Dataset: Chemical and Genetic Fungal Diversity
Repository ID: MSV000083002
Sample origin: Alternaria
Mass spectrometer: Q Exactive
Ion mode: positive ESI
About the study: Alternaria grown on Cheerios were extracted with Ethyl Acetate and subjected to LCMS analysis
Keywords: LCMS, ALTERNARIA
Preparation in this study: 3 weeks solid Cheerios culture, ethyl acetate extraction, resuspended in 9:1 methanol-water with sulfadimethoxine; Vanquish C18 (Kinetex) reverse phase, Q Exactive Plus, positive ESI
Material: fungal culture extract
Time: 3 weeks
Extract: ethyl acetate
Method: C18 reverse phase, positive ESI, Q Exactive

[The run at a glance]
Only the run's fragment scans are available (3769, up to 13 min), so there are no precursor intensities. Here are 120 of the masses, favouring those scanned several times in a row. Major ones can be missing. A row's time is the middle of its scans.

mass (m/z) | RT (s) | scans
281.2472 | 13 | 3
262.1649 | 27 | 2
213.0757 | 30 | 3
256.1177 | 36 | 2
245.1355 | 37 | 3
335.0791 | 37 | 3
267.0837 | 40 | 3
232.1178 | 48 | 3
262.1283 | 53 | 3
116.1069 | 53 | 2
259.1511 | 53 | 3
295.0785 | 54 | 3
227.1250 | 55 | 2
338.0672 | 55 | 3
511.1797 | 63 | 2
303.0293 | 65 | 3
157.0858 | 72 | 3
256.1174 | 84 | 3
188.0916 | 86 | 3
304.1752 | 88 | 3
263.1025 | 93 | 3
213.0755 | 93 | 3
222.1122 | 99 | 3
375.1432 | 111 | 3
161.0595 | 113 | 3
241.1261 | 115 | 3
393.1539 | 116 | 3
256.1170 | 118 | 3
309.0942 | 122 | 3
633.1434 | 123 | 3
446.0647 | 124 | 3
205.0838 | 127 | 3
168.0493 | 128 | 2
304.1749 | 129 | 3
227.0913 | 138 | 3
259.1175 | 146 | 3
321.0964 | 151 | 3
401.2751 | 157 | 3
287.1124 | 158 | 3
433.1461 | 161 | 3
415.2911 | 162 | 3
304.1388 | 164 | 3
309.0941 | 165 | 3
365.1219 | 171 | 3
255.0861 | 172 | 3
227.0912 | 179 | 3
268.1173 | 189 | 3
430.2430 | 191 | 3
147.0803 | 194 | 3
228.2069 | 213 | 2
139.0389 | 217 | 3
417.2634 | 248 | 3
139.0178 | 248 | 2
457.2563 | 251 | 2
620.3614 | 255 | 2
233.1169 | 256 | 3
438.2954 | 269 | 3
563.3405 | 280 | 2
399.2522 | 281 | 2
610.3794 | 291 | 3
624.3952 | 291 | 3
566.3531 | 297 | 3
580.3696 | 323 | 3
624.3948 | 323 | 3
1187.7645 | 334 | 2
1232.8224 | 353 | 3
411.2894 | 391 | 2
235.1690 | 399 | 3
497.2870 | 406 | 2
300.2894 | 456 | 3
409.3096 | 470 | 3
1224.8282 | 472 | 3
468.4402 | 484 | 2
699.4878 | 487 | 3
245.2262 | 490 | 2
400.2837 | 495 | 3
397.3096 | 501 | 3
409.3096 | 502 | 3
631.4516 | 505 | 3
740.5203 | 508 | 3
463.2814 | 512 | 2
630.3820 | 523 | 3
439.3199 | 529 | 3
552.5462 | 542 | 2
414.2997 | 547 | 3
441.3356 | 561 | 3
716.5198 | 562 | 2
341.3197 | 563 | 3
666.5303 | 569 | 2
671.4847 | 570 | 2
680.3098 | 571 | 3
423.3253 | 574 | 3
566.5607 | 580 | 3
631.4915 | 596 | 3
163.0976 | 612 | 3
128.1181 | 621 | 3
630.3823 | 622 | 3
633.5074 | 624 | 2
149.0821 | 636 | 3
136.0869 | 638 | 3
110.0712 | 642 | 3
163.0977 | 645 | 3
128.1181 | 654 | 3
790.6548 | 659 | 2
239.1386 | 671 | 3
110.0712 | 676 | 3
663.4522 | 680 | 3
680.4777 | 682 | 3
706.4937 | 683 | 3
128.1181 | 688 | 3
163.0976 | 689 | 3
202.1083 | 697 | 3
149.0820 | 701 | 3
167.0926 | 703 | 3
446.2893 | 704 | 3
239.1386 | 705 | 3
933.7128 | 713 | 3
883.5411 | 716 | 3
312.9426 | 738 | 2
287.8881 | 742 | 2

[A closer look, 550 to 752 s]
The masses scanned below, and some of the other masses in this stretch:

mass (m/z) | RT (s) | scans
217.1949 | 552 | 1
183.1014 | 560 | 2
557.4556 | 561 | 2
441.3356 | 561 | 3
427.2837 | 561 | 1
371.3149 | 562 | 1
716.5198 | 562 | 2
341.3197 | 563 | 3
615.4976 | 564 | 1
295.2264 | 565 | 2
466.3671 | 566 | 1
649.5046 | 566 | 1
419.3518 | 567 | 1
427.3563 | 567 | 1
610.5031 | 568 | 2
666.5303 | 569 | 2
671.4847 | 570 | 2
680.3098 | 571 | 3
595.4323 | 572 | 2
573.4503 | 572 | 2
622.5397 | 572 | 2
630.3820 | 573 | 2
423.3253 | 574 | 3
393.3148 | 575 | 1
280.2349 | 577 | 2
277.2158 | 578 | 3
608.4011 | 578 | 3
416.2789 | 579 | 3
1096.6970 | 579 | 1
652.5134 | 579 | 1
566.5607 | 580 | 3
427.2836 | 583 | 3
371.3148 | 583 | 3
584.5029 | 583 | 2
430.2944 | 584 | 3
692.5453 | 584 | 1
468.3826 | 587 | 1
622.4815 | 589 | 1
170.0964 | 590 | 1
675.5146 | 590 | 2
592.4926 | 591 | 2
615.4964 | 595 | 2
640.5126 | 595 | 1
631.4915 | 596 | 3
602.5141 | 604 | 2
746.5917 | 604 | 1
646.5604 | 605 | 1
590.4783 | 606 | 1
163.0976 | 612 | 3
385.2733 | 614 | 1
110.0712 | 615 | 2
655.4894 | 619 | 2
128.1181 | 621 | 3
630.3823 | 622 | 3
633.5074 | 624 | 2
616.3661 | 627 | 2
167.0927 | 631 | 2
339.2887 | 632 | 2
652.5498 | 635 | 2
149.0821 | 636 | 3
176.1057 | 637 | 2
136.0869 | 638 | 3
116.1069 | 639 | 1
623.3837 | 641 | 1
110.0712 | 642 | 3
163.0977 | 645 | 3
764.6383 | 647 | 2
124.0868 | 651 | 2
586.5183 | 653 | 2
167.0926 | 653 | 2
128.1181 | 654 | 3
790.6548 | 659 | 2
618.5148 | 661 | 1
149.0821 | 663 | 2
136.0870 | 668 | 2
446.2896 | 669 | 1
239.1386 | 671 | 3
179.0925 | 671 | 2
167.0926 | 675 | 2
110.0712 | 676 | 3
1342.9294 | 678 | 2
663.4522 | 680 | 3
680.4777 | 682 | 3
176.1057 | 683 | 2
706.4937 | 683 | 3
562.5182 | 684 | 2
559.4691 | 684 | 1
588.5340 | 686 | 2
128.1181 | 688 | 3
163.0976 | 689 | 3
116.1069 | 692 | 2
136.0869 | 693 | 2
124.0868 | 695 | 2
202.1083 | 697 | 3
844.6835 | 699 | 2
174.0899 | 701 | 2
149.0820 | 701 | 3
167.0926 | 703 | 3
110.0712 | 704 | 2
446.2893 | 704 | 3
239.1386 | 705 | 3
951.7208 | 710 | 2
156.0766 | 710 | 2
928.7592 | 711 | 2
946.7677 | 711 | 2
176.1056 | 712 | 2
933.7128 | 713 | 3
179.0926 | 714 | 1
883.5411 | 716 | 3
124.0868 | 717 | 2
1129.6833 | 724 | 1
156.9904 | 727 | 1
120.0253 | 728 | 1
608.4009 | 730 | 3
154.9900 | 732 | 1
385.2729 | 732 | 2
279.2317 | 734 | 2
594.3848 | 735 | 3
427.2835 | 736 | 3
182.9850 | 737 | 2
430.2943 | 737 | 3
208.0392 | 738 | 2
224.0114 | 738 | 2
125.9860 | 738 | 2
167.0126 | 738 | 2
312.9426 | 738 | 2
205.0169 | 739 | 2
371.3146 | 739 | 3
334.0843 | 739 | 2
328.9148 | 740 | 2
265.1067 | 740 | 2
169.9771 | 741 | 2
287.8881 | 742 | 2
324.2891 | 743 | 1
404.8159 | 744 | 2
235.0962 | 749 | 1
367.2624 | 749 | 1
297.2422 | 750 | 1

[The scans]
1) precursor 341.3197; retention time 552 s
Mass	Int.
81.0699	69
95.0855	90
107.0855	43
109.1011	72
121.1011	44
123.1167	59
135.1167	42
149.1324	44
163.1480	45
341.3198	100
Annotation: The ion is C25H41+.
Peak formulas, by exact mass: 81.0699 C6H9+; 95.0855 C7H11+; 107.0855 C8H11+; 109.1011 C8H13+; 123.1167 C9H15+; 135.1167 C10H15+; 149.1324 C11H17+; 163.1480 C12H19+; 341.3198 precursor

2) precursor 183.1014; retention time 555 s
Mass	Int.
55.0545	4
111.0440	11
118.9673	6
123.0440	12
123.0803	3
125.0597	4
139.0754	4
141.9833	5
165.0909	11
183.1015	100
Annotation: The ion is C10H15O3+.
Peak formulas, by exact mass: 55.0545 C4H7+; 111.0440 C6H7O2+ (C4H8O lost); 123.0440 C7H7O2+ (C3H8O lost); 123.0803 C8H11O+ (C2H4O2 lost); 125.0597 C7H9O2+ (C3H6O lost); 139.0754 C8H11O2+ (C2H4O lost); 165.0909 C10H13O2+ (H2O lost); 183.1015 precursor

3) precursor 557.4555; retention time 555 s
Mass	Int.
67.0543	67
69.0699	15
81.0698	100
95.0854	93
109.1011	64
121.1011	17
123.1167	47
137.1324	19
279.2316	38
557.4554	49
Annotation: The ion is C36H61O4+. Likely class: Fatty Acyls.
Peak formulas, by exact mass: 67.0543 C5H7+; 69.0699 C5H9+; 81.0698 C6H9+; 95.0854 C7H11+; 109.1011 C8H13+; 123.1167 C9H15+; 137.1324 C10H17+; 279.2316 C18H31O2+; 557.4554 precursor

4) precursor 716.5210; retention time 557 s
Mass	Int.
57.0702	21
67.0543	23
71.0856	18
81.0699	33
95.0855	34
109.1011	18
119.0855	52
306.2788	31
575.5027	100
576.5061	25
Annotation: Lipid: PE 34:2 (C39H74NO8P, [M+H]+).
Peak formulas, by exact mass: 57.0702 C4H9+; 67.0543 C5H7+; 71.0856 C5H11+; 81.0699 C6H9+; 95.0855 C7H11+; 109.1011 C8H13+; 119.0855 C9H11+; 306.2788 C20H36NO+; 575.5027 C37H67O4+

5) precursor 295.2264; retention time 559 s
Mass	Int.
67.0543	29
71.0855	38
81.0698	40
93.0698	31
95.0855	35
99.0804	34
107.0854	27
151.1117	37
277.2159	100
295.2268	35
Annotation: The ion is C18H31O3+.
Peak formulas, by exact mass: 67.0543 C5H7+; 71.0855 C5H11+; 81.0698 C6H9+; 93.0698 C7H9+; 95.0855 C7H11+; 99.0804 C6H11O+; 107.0854 C8H11+; 151.1117 C10H15O+; 277.2159 C18H29O2+ (H2O lost); 295.2268 precursor

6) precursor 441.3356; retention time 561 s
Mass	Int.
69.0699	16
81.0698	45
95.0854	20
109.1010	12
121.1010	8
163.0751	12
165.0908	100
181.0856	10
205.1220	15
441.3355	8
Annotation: C29H45O3+; most likely C29H44O3 as [M+H]+. No structure assigned.
Chance of each structure for C29H44O3 [M+H]+: Vatiquinone, CC(C)=CCCC(C)=CCCC(C)=CCCC(C)(O)CCC1=C(C)C(=O)C(C)=C(C)C1=O, p=0.41; 13'-hydroxy-alpha-tocotrienol, CC(=CCCC(C)=CCCC(C)=CCCC1(C)CCc2c(C)c(O)c(C)c(C)c2O1)CO, p=0.13; CC(C)=CCCC(C)=CCCC(C)=CCCC1(C)CCc2c(CO)c(O)c(C)c(C)c2O1, p=0.06; none of these, p=0.40
Peak formulas, by exact mass: 69.0699 C5H9+; 81.0698 C6H9+; 95.0854 C7H11+; 109.1010 C8H13+; 163.0751 C10H11O2+; 165.0908 C10H13O2+; 181.0856 C10H13O3+; 205.1220 C13H17O2+; 441.3355 precursor

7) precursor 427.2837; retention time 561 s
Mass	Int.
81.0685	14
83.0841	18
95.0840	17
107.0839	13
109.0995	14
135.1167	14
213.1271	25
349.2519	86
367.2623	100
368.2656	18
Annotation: The ion is C27H39O4+.
Peak formulas, by exact mass: 135.1167 C10H15+; 213.1271 C15H17O+; 349.2519 C25H33O+ (C2H6O3 lost); 367.2623 C25H35O2+ (C2H4O2 lost)

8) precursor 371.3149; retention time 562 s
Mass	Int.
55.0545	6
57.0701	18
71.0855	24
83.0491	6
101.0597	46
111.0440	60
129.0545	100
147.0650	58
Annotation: Di(2-ethylhexyl) adipate, C22H42O4, [M+H]+, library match (level 2). SMILES CCCCC(CC)COC(=O)CCCCC(=O)OCC(CC)CCCC.
Peak formulas, by exact mass: 55.0545 C4H7+; 57.0701 C4H9+; 71.0855 C5H11+; 83.0491 C5H7O+; 101.0597 C5H9O2+; 111.0440 C6H7O2+; 129.0545 C6H9O3+; 147.0650 C6H11O4+

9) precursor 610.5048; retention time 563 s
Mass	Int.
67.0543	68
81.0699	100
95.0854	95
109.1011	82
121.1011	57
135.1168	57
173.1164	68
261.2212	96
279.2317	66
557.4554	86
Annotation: The ion is C36H68NO6+.
Peak formulas, by exact mass: 67.0543 C5H7+; 81.0699 C6H9+; 95.0854 C7H11+; 109.1011 C8H13+; 135.1168 C10H15+; 173.1164 C9H17O3+; 261.2212 C18H29O+; 279.2317 C18H31O2+; 557.4554 C36H61O4+ (2 H2O + NH3 lost)

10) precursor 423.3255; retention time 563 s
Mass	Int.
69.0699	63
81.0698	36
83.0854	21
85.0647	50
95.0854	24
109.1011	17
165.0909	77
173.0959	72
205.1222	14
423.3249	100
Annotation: Ion formula probably C29H43O2+.
Chance of each structure: CC(C)=CCCC(C)=CC=CC(C)=CCCC1(C)CCc2c(C)c(O)c(C)c(C)c2O1 as [M+H]+, p=0.14; Vatiquinone, CC(C)=CCCC(C)=CCCC(C)=CCCC(C)(O)CCC1=C(C)C(=O)C(C)=C(C)C1=O as [M+H-H2O]+, p=0.07; none of these, p=0.79
Peak formulas, by exact mass: 69.0699 C5H9+; 81.0698 C6H9+; 83.0854 C6H11+; 85.0647 C5H9O+; 95.0854 C7H11+; 109.1011 C8H13+; 165.0909 C10H13O2+; 173.0959 C12H13O+; 205.1222 C13H17O2+; 423.3249 precursor

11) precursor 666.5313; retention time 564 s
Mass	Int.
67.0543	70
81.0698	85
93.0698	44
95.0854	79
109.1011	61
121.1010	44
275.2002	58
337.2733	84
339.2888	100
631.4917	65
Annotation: Ion formula probably C39H72NO7+. This ion alone may not settle the call.
Peak formulas, by exact mass: 67.0543 C5H7+; 81.0698 C6H9+; 93.0698 C7H9+; 95.0854 C7H11+; 109.1011 C8H13+; 275.2002 C18H27O2+; 337.2733 C21H37O3+; 339.2888 C21H39O3+; 631.4917 C39H67O6+ (H2O + NH3 lost)

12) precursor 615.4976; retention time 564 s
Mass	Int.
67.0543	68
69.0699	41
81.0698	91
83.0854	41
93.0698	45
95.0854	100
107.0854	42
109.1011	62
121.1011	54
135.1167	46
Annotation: The ion is C39H67O5+. Likely class: Glycerolipids.
Peak formulas, by exact mass: 67.0543 C5H7+; 69.0699 C5H9+; 81.0698 C6H9+; 83.0854 C6H11+; 93.0698 C7H9+; 95.0854 C7H11+; 107.0854 C8H11+; 109.1011 C8H13+; 135.1167 C10H15+

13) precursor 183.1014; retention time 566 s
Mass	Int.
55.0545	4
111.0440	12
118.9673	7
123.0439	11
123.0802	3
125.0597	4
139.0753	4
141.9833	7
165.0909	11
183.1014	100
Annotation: The ion is C10H15O3+.
Peak formulas, by exact mass: 55.0545 C4H7+; 111.0440 C6H7O2+ (C4H8O lost); 123.0439 C7H7O2+ (C3H8O lost); 123.0802 C8H11O+ (C2H4O2 lost); 125.0597 C7H9O2+ (C3H6O lost); 139.0753 C8H11O2+ (C2H4O lost); 165.0909 C10H13O2+ (H2O lost); 183.1014 precursor

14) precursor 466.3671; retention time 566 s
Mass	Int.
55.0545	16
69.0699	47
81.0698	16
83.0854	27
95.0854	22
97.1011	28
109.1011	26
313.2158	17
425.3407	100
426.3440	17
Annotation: Ion formula probably C31H48NO2+. This ion alone may not settle the call.
Peak formulas, by exact mass: 55.0545 C4H7+; 69.0699 C5H9+; 81.0698 C6H9+; 83.0854 C6H11+; 95.0854 C7H11+; 97.1011 C7H13+; 109.1011 C8H13+; 313.2158 C21H29O2+; 425.3407 C29H45O2+ (C2H3N lost)

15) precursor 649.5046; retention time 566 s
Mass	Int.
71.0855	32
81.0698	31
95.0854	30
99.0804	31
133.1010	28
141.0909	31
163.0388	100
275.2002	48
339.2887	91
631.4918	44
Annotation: Ion formula probably C39H69O7+.
Peak formulas, by exact mass: 71.0855 C5H11+; 81.0698 C6H9+; 95.0854 C7H11+; 99.0804 C6H11O+; 133.1010 C10H13+; 141.0909 C8H13O2+; 163.0388 C9H7O3+; 275.2002 C18H27O2+; 339.2887 C21H39O3+; 631.4918 C39H67O6+ (H2O lost)

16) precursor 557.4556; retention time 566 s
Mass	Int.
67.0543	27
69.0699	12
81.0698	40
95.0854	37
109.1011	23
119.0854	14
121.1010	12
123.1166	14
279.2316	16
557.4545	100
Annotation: The ion is C36H61O4+.
Peak formulas, by exact mass: 67.0543 C5H7+; 69.0699 C5H9+; 81.0698 C6H9+; 95.0854 C7H11+; 109.1011 C8H13+; 119.0854 C9H11+; 123.1166 C9H15+; 279.2316 C18H31O2+; 557.4545 precursor

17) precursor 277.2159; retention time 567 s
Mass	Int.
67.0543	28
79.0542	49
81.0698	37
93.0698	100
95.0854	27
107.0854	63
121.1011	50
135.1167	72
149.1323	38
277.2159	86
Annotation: The ion is C18H29O2+.
Peak formulas, by exact mass: 67.0543 C5H7+; 79.0542 C6H7+; 81.0698 C6H9+; 93.0698 C7H9+; 95.0854 C7H11+; 107.0854 C8H11+; 135.1167 C10H15+; 149.1323 C11H17+; 277.2159 precursor

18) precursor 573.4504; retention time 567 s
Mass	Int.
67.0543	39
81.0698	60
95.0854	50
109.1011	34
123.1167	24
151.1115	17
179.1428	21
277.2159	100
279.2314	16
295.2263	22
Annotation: Ion formula probably C36H61O5+.
Peak formulas, by exact mass: 67.0543 C5H7+; 81.0698 C6H9+; 95.0854 C7H11+; 109.1011 C8H13+; 123.1167 C9H15+; 151.1115 C10H15O+; 179.1428 C12H19O+; 277.2159 C18H29O2+; 279.2314 C18H31O2+; 295.2263 C18H31O3+

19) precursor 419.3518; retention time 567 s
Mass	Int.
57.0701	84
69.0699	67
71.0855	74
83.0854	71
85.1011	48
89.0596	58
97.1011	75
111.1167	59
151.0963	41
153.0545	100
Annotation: Fragments with one fitting formula: 153.0545 C8H9O3+, 151.0963 C6H15O4+, 111.1167 C8H15+, 97.1011 C7H13+, 89.0596 C4H9O2+, 85.1011 C6H13+, 83.0854 C6H11+, 71.0855 C5H11+, 69.0699 C5H9+, 57.0701 C4H9+. Commonly read as 89.0596 (polyethylene glycol unit), though other structures fit.

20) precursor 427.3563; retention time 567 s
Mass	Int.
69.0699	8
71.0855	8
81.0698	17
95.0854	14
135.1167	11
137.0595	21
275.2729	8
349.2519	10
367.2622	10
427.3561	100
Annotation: The ion is C29H47O2+.
Peak formulas, by exact mass: 69.0699 C5H9+; 71.0855 C5H11+; 81.0698 C6H9+; 95.0854 C7H11+; 135.1167 C10H15+; 137.0595 C8H9O2+; 275.2729 C20H35+; 427.3561 precursor

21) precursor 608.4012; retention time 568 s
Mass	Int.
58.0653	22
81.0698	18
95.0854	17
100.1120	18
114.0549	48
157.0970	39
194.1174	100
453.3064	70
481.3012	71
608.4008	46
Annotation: C31H54N5O7+; most likely C31H53N5O7 as [M+H]+. No structure assigned. Likely class: Peptidomimetics.
Chance of each structure for C31H53N5O7 [M+H]+: CCC(C)C1NC(=O)C2CCCN2C(=O)C(C(C)CC)OC(=O)CCNC(=O)C(C)N(C)C(=O)C(C(C)CC)N(C)C1=O, p=0.07; CCC(C)C1N=C(O)C2CCCN2C(=O)C(CC(C)C)OC(=O)CCN=C(O)C(C)N(C)C(=O)C(C(C)CC)N(C)C1=O, p=0.06; none of these, p=0.87
Peak formulas, by exact mass: 58.0653 C3H8N+; 81.0698 C6H9+; 95.0854 C7H11+; 100.1120 C6H14N+; 114.0549 C5H8NO2+; 157.0970 C7H13N2O2+; 194.1174 C11H16NO2+; 453.3064 C23H41N4O5+; 481.3012 C24H41N4O6+; 608.4008 precursor

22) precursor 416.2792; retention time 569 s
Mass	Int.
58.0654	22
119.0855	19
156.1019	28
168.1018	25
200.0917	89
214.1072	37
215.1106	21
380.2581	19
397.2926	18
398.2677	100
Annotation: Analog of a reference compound (CCC(C)c1c(O)c(C(=O)C2C3C(C)CC(C)CC3C=CC2C2(C)OC2C)c(O)n1C); mass difference -14.0157, -CH2. Formula C25H37NO4, [M+H]+. The formula is firmer than the structure.
Peak formulas, by exact mass: 119.0855 C9H11+; 156.1019 C8H14NO2+; 168.1018 C9H14NO2+; 200.0917 C9H14NO4+; 214.1072 C10H16NO4+; 380.2581 C25H34NO2+ (2 H2O lost); 398.2677 C25H36NO3+ (H2O lost)

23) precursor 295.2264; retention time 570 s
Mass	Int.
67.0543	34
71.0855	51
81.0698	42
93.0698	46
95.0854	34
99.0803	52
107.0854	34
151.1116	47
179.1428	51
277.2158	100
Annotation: The ion is C18H31O3+.
Peak formulas, by exact mass: 67.0543 C5H7+; 71.0855 C5H11+; 81.0698 C6H9+; 93.0698 C7H9+; 95.0854 C7H11+; 99.0803 C6H11O+; 107.0854 C8H11+; 151.1116 C10H15O+; 179.1428 C12H19O+; 277.2158 C18H29O2+ (H2O lost)

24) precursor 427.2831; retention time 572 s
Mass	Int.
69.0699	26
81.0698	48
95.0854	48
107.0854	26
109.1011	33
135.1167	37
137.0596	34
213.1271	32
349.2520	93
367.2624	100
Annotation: The ion is C27H39O4+.
Peak formulas, by exact mass: 69.0699 C5H9+; 81.0698 C6H9+; 95.0854 C7H11+; 107.0854 C8H11+; 109.1011 C8H13+; 135.1167 C10H15+; 137.0596 C8H9O2+; 213.1271 C15H17O+; 349.2520 C25H33O+ (C2H6O3 lost); 367.2624 C25H35O2+ (C2H4O2 lost)

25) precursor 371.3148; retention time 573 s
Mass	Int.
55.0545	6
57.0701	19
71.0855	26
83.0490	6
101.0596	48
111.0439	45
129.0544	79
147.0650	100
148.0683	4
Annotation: Neutral formula C22H42O4 ([M+H]+); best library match Di(2-ethylhexyl) adipate, SMILES C(CCC)C(CC)COC(=O)CCCCC(=O)OCC(CC)CCCC.
Peak formulas, by exact mass: 55.0545 C4H7+; 57.0701 C4H9+; 71.0855 C5H11+; 101.0596 C5H9O2+; 111.0439 C6H7O2+; 129.0544 C6H9O3+; 147.0650 C6H11O4+

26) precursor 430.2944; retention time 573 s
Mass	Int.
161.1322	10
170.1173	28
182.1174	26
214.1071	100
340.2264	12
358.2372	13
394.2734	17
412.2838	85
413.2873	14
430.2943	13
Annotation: [M+H]+ of C26H39NO4; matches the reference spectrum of Cn1c(O)c(C(=O)C2C3C(C)CC(C)CC3C=CC2C2(C)OC2C)c(O)c1C(C)CC.
Peak formulas, by exact mass: 161.1322 C12H17+; 170.1173 C9H16NO2+; 182.1174 C10H16NO2+; 214.1071 C10H16NO4+; 340.2264 C22H30NO2+ (C4H10O2 lost); 358.2372 C22H32NO3+ (C4H8O lost); 394.2734 C26H36NO2+ (2 H2O lost); 412.2838 C26H38NO3+ (H2O lost); 430.2943 precursor

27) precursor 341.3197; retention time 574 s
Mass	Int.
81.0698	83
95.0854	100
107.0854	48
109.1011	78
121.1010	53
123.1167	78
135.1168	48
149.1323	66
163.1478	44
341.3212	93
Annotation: The ion is C25H41+.
Peak formulas, by exact mass: 81.0698 C6H9+; 95.0854 C7H11+; 107.0854 C8H11+; 109.1011 C8H13+; 123.1167 C9H15+; 135.1168 C10H15+; 149.1323 C11H17+; 163.1478 C12H19+; 341.3212 precursor

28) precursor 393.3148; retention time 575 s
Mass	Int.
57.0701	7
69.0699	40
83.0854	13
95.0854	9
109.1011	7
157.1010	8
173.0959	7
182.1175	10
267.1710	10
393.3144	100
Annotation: The ion is C28H41O+.
Peak formulas, by exact mass: 57.0701 C4H9+; 69.0699 C5H9+; 83.0854 C6H11+; 95.0854 C7H11+; 109.1011 C8H13+; 157.1010 C12H13+; 173.0959 C12H13O+; 393.3144 precursor

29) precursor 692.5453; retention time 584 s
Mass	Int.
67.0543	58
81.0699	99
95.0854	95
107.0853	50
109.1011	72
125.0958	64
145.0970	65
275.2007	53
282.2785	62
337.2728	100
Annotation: The ion is C39H75NNaO7+. This ion alone may not settle the call.
Peak formulas, by exact mass: 67.0543 C5H7+; 81.0699 C6H9+; 95.0854 C7H11+; 107.0853 C8H11+; 109.1011 C8H13+; 125.0958 C8H13O+; 275.2007 C18H27O2+; 282.2785 C18H36NO+; 337.2728 C21H37O3+

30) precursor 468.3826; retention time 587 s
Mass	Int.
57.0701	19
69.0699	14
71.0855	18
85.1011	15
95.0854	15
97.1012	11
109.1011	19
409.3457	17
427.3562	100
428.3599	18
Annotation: Ion formula probably C31H50NO2+. This ion alone may not settle the call.
Peak formulas, by exact mass: 57.0701 C4H9+; 69.0699 C5H9+; 71.0855 C5H11+; 85.1011 C6H13+; 95.0854 C7H11+; 97.1012 C7H13+; 109.1011 C8H13+; 409.3457 C29H45O+ (C2H5NO lost); 427.3562 C29H47O2+ (C2H3N lost)

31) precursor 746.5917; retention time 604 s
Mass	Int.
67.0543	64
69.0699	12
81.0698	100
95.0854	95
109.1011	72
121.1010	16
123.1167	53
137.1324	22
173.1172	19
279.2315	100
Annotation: Ion formula probably C45H80NO7+.
Peak formulas, by exact mass: 67.0543 C5H7+; 69.0699 C5H9+; 81.0698 C6H9+; 95.0854 C7H11+; 109.1011 C8H13+; 123.1167 C9H15+; 137.1324 C10H17+; 173.1172 C9H17O3+; 279.2315 C18H31O2+

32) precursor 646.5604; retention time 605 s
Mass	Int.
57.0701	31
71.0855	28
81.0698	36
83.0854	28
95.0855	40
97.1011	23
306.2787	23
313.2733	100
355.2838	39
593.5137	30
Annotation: The ion is C37H76NO7+.
Peak formulas, by exact mass: 57.0701 C4H9+; 71.0855 C5H11+; 81.0698 C6H9+; 83.0854 C6H11+; 95.0855 C7H11+; 97.1011 C7H13+; 306.2787 C20H36NO+; 313.2733 C19H37O3+; 355.2838 C21H39O4+; 593.5137 C37H69O5+ (2 H2O + NH3 lost)

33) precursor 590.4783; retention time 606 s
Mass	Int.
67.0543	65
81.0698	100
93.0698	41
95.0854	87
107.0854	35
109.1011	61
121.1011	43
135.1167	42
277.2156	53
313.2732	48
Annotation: diacylglycerol; DG 33:5; C36H60O5; [M+NH4]+.
Peak formulas, by exact mass: 67.0543 C5H7+; 81.0698 C6H9+; 93.0698 C7H9+; 95.0854 C7H11+; 107.0854 C8H11+; 109.1011 C8H13+; 135.1167 C10H15+; 277.2156 C18H29O2+; 313.2732 C19H37O3+

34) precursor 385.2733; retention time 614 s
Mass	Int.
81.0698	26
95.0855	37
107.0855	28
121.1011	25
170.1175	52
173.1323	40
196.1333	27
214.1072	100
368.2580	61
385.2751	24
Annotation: The ion is C25H37O3+.
Peak formulas, by exact mass: 81.0698 C6H9+; 95.0855 C7H11+; 107.0855 C8H11+; 173.1323 C13H17+; 385.2751 precursor

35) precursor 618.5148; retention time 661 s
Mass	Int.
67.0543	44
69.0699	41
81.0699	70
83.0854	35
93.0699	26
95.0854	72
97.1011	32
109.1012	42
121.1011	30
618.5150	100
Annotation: Fragments with one fitting formula: 109.1012 C8H13+, 97.1011 C7H13+, 95.0854 C7H11+, 93.0699 C7H9+, 83.0854 C6H11+, 81.0699 C6H9+, 69.0699 C5H9+, 67.0543 C5H7+.

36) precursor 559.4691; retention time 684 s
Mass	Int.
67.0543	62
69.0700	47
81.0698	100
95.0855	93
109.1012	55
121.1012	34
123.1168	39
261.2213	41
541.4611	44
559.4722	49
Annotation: Ion formula probably C36H63O4+.
Peak formulas, by exact mass: 67.0543 C5H7+; 69.0700 C5H9+; 81.0698 C6H9+; 95.0855 C7H11+; 109.1012 C8H13+; 123.1168 C9H15+; 261.2213 C18H29O+; 541.4611 C36H61O3+ (H2O lost); 559.4722 precursor

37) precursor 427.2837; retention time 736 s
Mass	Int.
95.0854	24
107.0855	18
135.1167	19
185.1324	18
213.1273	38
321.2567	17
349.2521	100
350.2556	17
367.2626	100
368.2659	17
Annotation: The ion is C27H39O4+.
Peak formulas, by exact mass: 95.0854 C7H11+; 107.0855 C8H11+; 135.1167 C10H15+; 185.1324 C14H17+; 213.1273 C15H17O+; 321.2567 C24H33+; 349.2521 C25H33O+ (C2H6O3 lost); 367.2626 C25H35O2+ (C2H4O2 lost)

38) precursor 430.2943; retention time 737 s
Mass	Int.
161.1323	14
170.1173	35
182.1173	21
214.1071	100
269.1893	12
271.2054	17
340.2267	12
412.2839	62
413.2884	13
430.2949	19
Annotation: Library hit: CCC(C)c1c(O)c(C(=O)C2C3C(C)CC(C)CC3C=CC2C2(C)OC2C)c(O)n1C; C26H39NO4; [M+H]+.
Peak formulas, by exact mass: 161.1323 C12H17+; 170.1173 C9H16NO2+; 182.1173 C10H16NO2+; 214.1071 C10H16NO4+; 340.2267 C22H30NO2+ (C4H10O2 lost); 412.2839 C26H38NO3+ (H2O lost); 430.2949 precursor

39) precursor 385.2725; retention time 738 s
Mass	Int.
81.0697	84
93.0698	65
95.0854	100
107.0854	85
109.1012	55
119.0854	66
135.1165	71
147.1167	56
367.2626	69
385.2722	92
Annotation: Level 2: terpestacin | C25H38O4 | [M+H-H2O]+ | CC1=CCC2(C)C(=O)C(O)=C(C(C)CO)C2CC=C(C)C(O)CCC(C)=CCC1.
Peak formulas, by exact mass: 81.0697 C6H9+; 93.0698 C7H9+; 95.0854 C7H11+; 107.0854 C8H11+; 109.1012 C8H13+; 119.0854 C9H11+; 135.1165 C10H15+; 147.1167 C11H15+; 367.2626 C25H35O2+ (H2O lost); 385.2722 precursor

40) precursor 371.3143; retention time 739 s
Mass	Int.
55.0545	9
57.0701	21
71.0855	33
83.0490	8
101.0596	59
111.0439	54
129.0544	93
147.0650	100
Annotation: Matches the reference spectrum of Di(2-ethylhexyl) adipate. Formula C22H42O4, ion [M+H]+, structure CCCCC(CC)COC(=O)CCCCC(=O)OCC(CC)CCCC.
Peak formulas, by exact mass: 55.0545 C4H7+; 57.0701 C4H9+; 71.0855 C5H11+; 83.0490 C5H7O+; 101.0596 C5H9O2+; 111.0439 C6H7O2+; 129.0544 C6H9O3+; 147.0650 C6H11O4+

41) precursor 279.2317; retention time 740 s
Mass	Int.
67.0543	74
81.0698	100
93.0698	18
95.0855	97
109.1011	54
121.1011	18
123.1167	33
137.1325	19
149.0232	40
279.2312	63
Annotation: The ion is C18H31O2+.
Peak formulas, by exact mass: 67.0543 C5H7+; 81.0698 C6H9+; 93.0698 C7H9+; 95.0855 C7H11+; 109.1011 C8H13+; 123.1167 C9H15+; 137.1325 C10H17+; 279.2312 precursor

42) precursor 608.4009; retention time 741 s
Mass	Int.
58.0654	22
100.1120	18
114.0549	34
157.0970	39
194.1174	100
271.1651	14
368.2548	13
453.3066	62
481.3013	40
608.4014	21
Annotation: C31H54N5O7+; most likely C31H53N5O7 as [M+H]+. No structure assigned.
Chance of each structure for C31H53N5O7 [M+H]+: CCC(C)C1NC(=O)C2CCCN2C(=O)C(C(C)CC)OC(=O)CCNC(=O)C(C)N(C)C(=O)C(C(C)CC)N(C)C1=O, p=0.07; CCC(C)C1N=C(O)C2CCCN2C(=O)C(CC(C)C)OC(=O)CCN=C(O)C(C)N(C)C(=O)C(C(C)CC)N(C)C1=O, p=0.06; none of these, p=0.87
Peak formulas, by exact mass: 58.0654 C3H8N+; 100.1120 C6H14N+; 114.0549 C5H8NO2+; 157.0970 C7H13N2O2+; 194.1174 C11H16NO2+; 271.1651 C13H23N2O4+; 368.2548 C19H34N3O4+; 453.3066 C23H41N4O5+; 481.3013 C24H41N4O6+; 608.4014 precursor

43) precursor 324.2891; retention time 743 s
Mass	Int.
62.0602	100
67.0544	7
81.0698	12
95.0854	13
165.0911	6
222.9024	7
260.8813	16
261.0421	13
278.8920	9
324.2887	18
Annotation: Level 3: NAE 18:2 | C20H37NO2 | [M+H]+.
Peak formulas, by exact mass: 62.0602 C2H8NO+; 67.0544 C5H7+; 81.0698 C6H9+; 95.0854 C7H11+; 165.0911 C10H13O2+; 324.2887 precursor

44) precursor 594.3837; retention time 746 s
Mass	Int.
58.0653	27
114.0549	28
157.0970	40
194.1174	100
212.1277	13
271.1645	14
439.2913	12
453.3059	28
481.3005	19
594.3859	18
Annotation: C30H52N5O7+; most likely C30H51N5O7 as [M+H]+. No structure assigned. Likely class: Peptidomimetics.
Peak formulas, by exact mass: 58.0653 C3H8N+; 114.0549 C5H8NO2+; 157.0970 C7H13N2O2+; 194.1174 C11H16NO2+; 212.1277 C11H18NO3+; 271.1645 C13H23N2O4+; 439.2913 C22H39N4O5+; 453.3059 C23H41N4O5+; 481.3005 C24H41N4O6+; 594.3859 precursor

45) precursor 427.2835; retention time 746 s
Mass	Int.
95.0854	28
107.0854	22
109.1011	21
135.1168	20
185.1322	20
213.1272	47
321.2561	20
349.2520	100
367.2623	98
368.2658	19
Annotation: The ion is C27H39O4+.
Peak formulas, by exact mass: 95.0854 C7H11+; 107.0854 C8H11+; 109.1011 C8H13+; 135.1168 C10H15+; 185.1322 C14H17+; 213.1272 C15H17O+; 349.2520 C25H33O+ (C2H6O3 lost); 367.2623 C25H35O2+ (C2H4O2 lost)

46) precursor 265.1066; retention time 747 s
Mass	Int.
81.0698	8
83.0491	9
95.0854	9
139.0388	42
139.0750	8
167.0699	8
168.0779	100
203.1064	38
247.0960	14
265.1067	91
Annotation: The ion is C14H17O5+.
Peak formulas, by exact mass: 81.0698 C6H9+; 83.0491 C5H7O+; 95.0854 C7H11+; 139.0388 C7H7O3+; 139.0750 C8H11O2+; 167.0699 C9H11O3+ (C5H6O2 lost); 168.0779 C9H12O3+•; 203.1064 C13H15O2+ (CH2O3 lost); 247.0960 C14H15O4+ (H2O lost); 265.1067 precursor

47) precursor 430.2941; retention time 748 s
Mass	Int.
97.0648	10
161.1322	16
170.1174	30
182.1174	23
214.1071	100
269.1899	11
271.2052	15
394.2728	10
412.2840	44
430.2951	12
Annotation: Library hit: CCC(C)c1c(O)c(C(=O)C2C3C(C)CC(C)CC3C=CC2C2(C)OC2C)c(O)n1C; C26H39NO4; [M+H]+.
Peak formulas, by exact mass: 97.0648 C6H9O+; 161.1322 C12H17+; 170.1174 C9H16NO2+; 182.1174 C10H16NO2+; 214.1071 C10H16NO4+; 394.2728 C26H36NO2+ (2 H2O lost); 412.2840 C26H38NO3+ (H2O lost); 430.2951 precursor

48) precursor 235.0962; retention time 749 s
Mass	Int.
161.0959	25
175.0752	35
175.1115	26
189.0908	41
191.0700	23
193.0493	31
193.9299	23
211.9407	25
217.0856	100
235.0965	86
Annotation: C13H15O4+; most likely C13H14O4 as [M+H]+. No structure assigned.
Peak formulas, by exact mass: 161.0959 C11H13O+ (C2H2O3 lost); 175.0752 C11H11O2+ (C2H4O2 lost); 189.0908 C12H13O2+ (CH2O2 lost); 191.0700 C11H11O3+ (C2H4O lost); 193.0493 C10H9O4+ (C3H6 lost); 217.0856 C13H13O3+ (H2O lost); 235.0965 precursor

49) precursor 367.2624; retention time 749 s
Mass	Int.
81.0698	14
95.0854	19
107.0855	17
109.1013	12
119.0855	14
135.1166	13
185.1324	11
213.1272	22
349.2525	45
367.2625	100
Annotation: The ion is C25H35O2+.
Peak formulas, by exact mass: 81.0698 C6H9+; 95.0854 C7H11+; 107.0855 C8H11+; 109.1013 C8H13+; 119.0855 C9H11+; 135.1166 C10H15+; 185.1324 C14H17+; 213.1272 C15H17O+; 349.2525 C25H33O+ (H2O lost); 367.2625 precursor

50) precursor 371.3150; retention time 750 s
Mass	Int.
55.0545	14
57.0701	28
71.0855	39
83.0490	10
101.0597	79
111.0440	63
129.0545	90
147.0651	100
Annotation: Di(2-ethylhexyl) adipate, C22H42O4, [M+H]+, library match (level 2). SMILES CCCCC(CC)COC(=O)CCCCC(=O)OCC(CC)CCCC.
Peak formulas, by exact mass: 55.0545 C4H7+; 57.0701 C4H9+; 71.0855 C5H11+; 83.0490 C5H7O+; 101.0597 C5H9O2+; 111.0440 C6H7O2+; 129.0545 C6H9O3+; 147.0651 C6H11O4+

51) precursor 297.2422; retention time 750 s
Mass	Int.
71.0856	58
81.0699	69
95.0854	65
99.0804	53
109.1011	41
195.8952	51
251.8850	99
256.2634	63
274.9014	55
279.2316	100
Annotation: The ion is C18H33O3+. May be an in-source fragment.
Peak formulas, by exact mass: 71.0856 C5H11+; 81.0699 C6H9+; 95.0854 C7H11+; 99.0804 C6H11O+; 109.1011 C8H13+; 279.2316 C18H31O2+ (H2O lost)

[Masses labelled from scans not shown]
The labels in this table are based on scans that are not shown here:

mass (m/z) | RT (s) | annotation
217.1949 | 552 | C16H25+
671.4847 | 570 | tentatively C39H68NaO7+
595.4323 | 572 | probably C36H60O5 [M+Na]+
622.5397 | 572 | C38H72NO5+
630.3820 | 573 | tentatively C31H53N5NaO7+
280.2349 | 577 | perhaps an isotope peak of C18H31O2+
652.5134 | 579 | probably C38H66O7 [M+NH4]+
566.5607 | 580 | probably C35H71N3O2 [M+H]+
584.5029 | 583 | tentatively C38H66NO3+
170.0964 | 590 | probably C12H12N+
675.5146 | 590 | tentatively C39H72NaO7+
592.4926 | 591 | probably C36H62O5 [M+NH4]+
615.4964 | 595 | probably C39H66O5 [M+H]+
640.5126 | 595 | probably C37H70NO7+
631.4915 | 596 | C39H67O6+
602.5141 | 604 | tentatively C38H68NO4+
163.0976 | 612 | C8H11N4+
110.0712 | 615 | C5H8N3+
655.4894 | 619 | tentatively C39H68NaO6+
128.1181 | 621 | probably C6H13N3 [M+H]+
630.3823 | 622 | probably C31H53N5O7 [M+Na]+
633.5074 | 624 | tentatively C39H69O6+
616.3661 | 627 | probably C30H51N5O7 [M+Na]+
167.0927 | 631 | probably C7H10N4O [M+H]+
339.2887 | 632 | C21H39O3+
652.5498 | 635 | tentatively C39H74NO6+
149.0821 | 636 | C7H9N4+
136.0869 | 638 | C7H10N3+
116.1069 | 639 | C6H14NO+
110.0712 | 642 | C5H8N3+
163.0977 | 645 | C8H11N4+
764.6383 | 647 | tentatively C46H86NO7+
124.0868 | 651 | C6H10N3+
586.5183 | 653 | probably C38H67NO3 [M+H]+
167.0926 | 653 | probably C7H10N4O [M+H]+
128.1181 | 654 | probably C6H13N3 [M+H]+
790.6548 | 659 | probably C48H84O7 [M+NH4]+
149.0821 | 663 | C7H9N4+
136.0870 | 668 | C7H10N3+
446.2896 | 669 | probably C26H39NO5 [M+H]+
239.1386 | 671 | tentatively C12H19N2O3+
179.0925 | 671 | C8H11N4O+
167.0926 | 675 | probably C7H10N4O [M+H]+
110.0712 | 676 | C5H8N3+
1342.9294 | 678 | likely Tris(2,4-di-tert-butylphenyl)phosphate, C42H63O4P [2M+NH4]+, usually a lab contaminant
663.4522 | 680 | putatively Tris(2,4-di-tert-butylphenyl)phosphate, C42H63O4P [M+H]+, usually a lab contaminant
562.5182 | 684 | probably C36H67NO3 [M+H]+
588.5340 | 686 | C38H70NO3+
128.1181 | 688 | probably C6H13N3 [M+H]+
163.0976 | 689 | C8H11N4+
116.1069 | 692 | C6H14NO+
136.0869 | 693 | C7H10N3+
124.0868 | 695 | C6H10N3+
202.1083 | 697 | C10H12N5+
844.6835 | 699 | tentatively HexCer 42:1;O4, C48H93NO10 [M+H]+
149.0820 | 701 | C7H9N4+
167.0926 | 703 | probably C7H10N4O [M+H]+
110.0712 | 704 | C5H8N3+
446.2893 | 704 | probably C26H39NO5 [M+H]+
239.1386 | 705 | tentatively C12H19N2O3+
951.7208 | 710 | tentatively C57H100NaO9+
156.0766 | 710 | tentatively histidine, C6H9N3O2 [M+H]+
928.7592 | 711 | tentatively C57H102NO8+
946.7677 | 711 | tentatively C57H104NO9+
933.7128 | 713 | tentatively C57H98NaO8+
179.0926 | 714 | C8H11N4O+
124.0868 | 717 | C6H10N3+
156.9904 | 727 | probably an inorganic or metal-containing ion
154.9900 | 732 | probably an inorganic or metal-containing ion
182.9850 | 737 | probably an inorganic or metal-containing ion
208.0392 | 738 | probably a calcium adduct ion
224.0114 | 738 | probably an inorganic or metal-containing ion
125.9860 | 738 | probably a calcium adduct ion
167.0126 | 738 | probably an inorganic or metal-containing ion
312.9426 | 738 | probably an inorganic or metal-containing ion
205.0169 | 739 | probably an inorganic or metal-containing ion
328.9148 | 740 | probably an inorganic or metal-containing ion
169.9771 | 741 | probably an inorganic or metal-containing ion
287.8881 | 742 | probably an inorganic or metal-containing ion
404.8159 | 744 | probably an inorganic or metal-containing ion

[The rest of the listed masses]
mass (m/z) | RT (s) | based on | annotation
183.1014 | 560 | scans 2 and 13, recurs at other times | C10H15O3+ (perhaps background, or a peak's tail)
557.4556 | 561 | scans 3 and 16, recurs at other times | C36H61O4+ (perhaps background, or a peak's tail)
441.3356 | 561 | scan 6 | probably C29H44O3 [M+H]+
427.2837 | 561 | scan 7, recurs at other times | C27H39O4+ (perhaps background, or a peak's tail)
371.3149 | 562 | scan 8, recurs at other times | putatively Di(2-ethylhexyl) adipate, C22H42O4 [M+H]+, usually a lab contaminant (perhaps background, or a peak's tail)
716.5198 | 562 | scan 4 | PE 34:2, C39H74NO8P [M+H]+
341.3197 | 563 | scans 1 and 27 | C25H41+
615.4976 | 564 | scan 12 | C39H67O5+
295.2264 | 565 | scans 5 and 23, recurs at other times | C18H31O3+ (perhaps background, or a peak's tail)
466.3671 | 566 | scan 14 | tentatively C31H48NO2+
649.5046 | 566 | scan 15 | tentatively C39H69O7+
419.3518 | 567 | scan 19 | unlabelled
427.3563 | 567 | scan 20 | C29H47O2+
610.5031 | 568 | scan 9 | C36H68NO6+
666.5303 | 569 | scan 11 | tentatively C39H72NO7+
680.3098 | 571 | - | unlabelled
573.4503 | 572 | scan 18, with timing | probably [M+H]+ of the molecule that gives 595.4323 (C36H60O5)
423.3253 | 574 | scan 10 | tentatively C29H43O2+
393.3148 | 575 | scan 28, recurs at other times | C28H41O+ (perhaps background, or a peak's tail)
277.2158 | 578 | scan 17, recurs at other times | C18H29O2+ (perhaps background, or a peak's tail)
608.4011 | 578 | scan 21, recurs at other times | probably C31H53N5O7 [M+H]+ (perhaps background, or a peak's tail)
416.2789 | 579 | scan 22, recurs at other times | probably C25H37NO4 [M+H]+ (perhaps background, or a peak's tail)
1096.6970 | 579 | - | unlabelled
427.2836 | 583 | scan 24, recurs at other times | C27H39O4+ (perhaps background, or a peak's tail)
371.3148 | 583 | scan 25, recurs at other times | putatively Di(2-ethylhexyl) adipate, C22H42O4 [M+H]+, usually a lab contaminant (perhaps background, or a peak's tail)
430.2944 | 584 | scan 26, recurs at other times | putatively CCC(C)c1c(O)c(C(=O)C2C3C(C)CC(C)CC3C=CC2C2(C)OC2C)c(O)n1C, C26H39NO4 [M+H]+ (perhaps background, or a peak's tail)
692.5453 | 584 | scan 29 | probably C39H75NNaO7+
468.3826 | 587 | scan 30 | tentatively C31H50NO2+
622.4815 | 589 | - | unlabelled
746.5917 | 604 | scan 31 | tentatively C45H80NO7+
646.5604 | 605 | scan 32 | C37H76NO7+
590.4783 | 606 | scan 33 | DG 33:5, C36H60O5 [M+NH4]+
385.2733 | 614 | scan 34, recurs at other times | C25H37O3+ (perhaps background, or a peak's tail)
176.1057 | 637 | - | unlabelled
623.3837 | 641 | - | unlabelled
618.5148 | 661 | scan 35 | unlabelled
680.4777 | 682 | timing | probably [M+NH4]+ of the molecule that gives 663.4522 (putatively Tris(2,4-di-tert-butylphenyl)phosphate), usually a lab contaminant
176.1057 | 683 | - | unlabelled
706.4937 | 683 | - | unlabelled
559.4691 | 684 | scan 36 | tentatively C36H63O4+
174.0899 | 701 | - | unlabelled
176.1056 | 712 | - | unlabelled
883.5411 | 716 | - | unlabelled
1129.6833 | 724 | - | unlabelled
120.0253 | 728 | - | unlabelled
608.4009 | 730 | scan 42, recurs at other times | probably C31H53N5O7 [M+H]+ (perhaps background, or a peak's tail)
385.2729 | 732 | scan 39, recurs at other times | putatively terpestacin, C25H38O4 [M+H-H2O]+ (perhaps background, or a peak's tail)
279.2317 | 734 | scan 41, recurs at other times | C18H31O2+ (perhaps background, or a peak's tail)
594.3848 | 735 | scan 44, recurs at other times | probably C30H51N5O7 [M+H]+ (perhaps background, or a peak's tail)
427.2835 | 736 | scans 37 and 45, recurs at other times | C27H39O4+ (perhaps background, or a peak's tail)
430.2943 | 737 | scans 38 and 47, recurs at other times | putatively CCC(C)c1c(O)c(C(=O)C2C3C(C)CC(C)CC3C=CC2C2(C)OC2C)c(O)n1C, C26H39NO4 [M+H]+ (perhaps background, or a peak's tail)
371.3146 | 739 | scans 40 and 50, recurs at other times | putatively Di(2-ethylhexyl) adipate, C22H42O4 [M+H]+, usually a lab contaminant (perhaps background, or a peak's tail)
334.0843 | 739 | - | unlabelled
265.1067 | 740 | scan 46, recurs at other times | C14H17O5+ (perhaps background, or a peak's tail)
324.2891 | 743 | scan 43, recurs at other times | NAE 18:2, C20H37NO2 [M+H]+ (perhaps background, or a peak's tail)
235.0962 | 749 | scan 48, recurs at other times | probably C13H14O4 [M+H]+ (perhaps background, or a peak's tail)
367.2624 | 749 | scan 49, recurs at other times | C25H35O2+ (perhaps background, or a peak's tail)
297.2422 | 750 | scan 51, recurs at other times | C18H33O3+ (perhaps background, or a peak's tail)

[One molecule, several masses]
- At 572 s, 2 masses probably come from one molecule, C36H60O5: 595.4323 [M+Na]+ and 573.4503 [M+H]+.
- At 680 s, 2 masses probably come from one molecule, putatively Tris(2,4-di-tert-butylphenyl)phosphate (C42H63O4P), usually a lab contaminant: 663.4522 [M+H]+ and 680.4777 [M+NH4]+.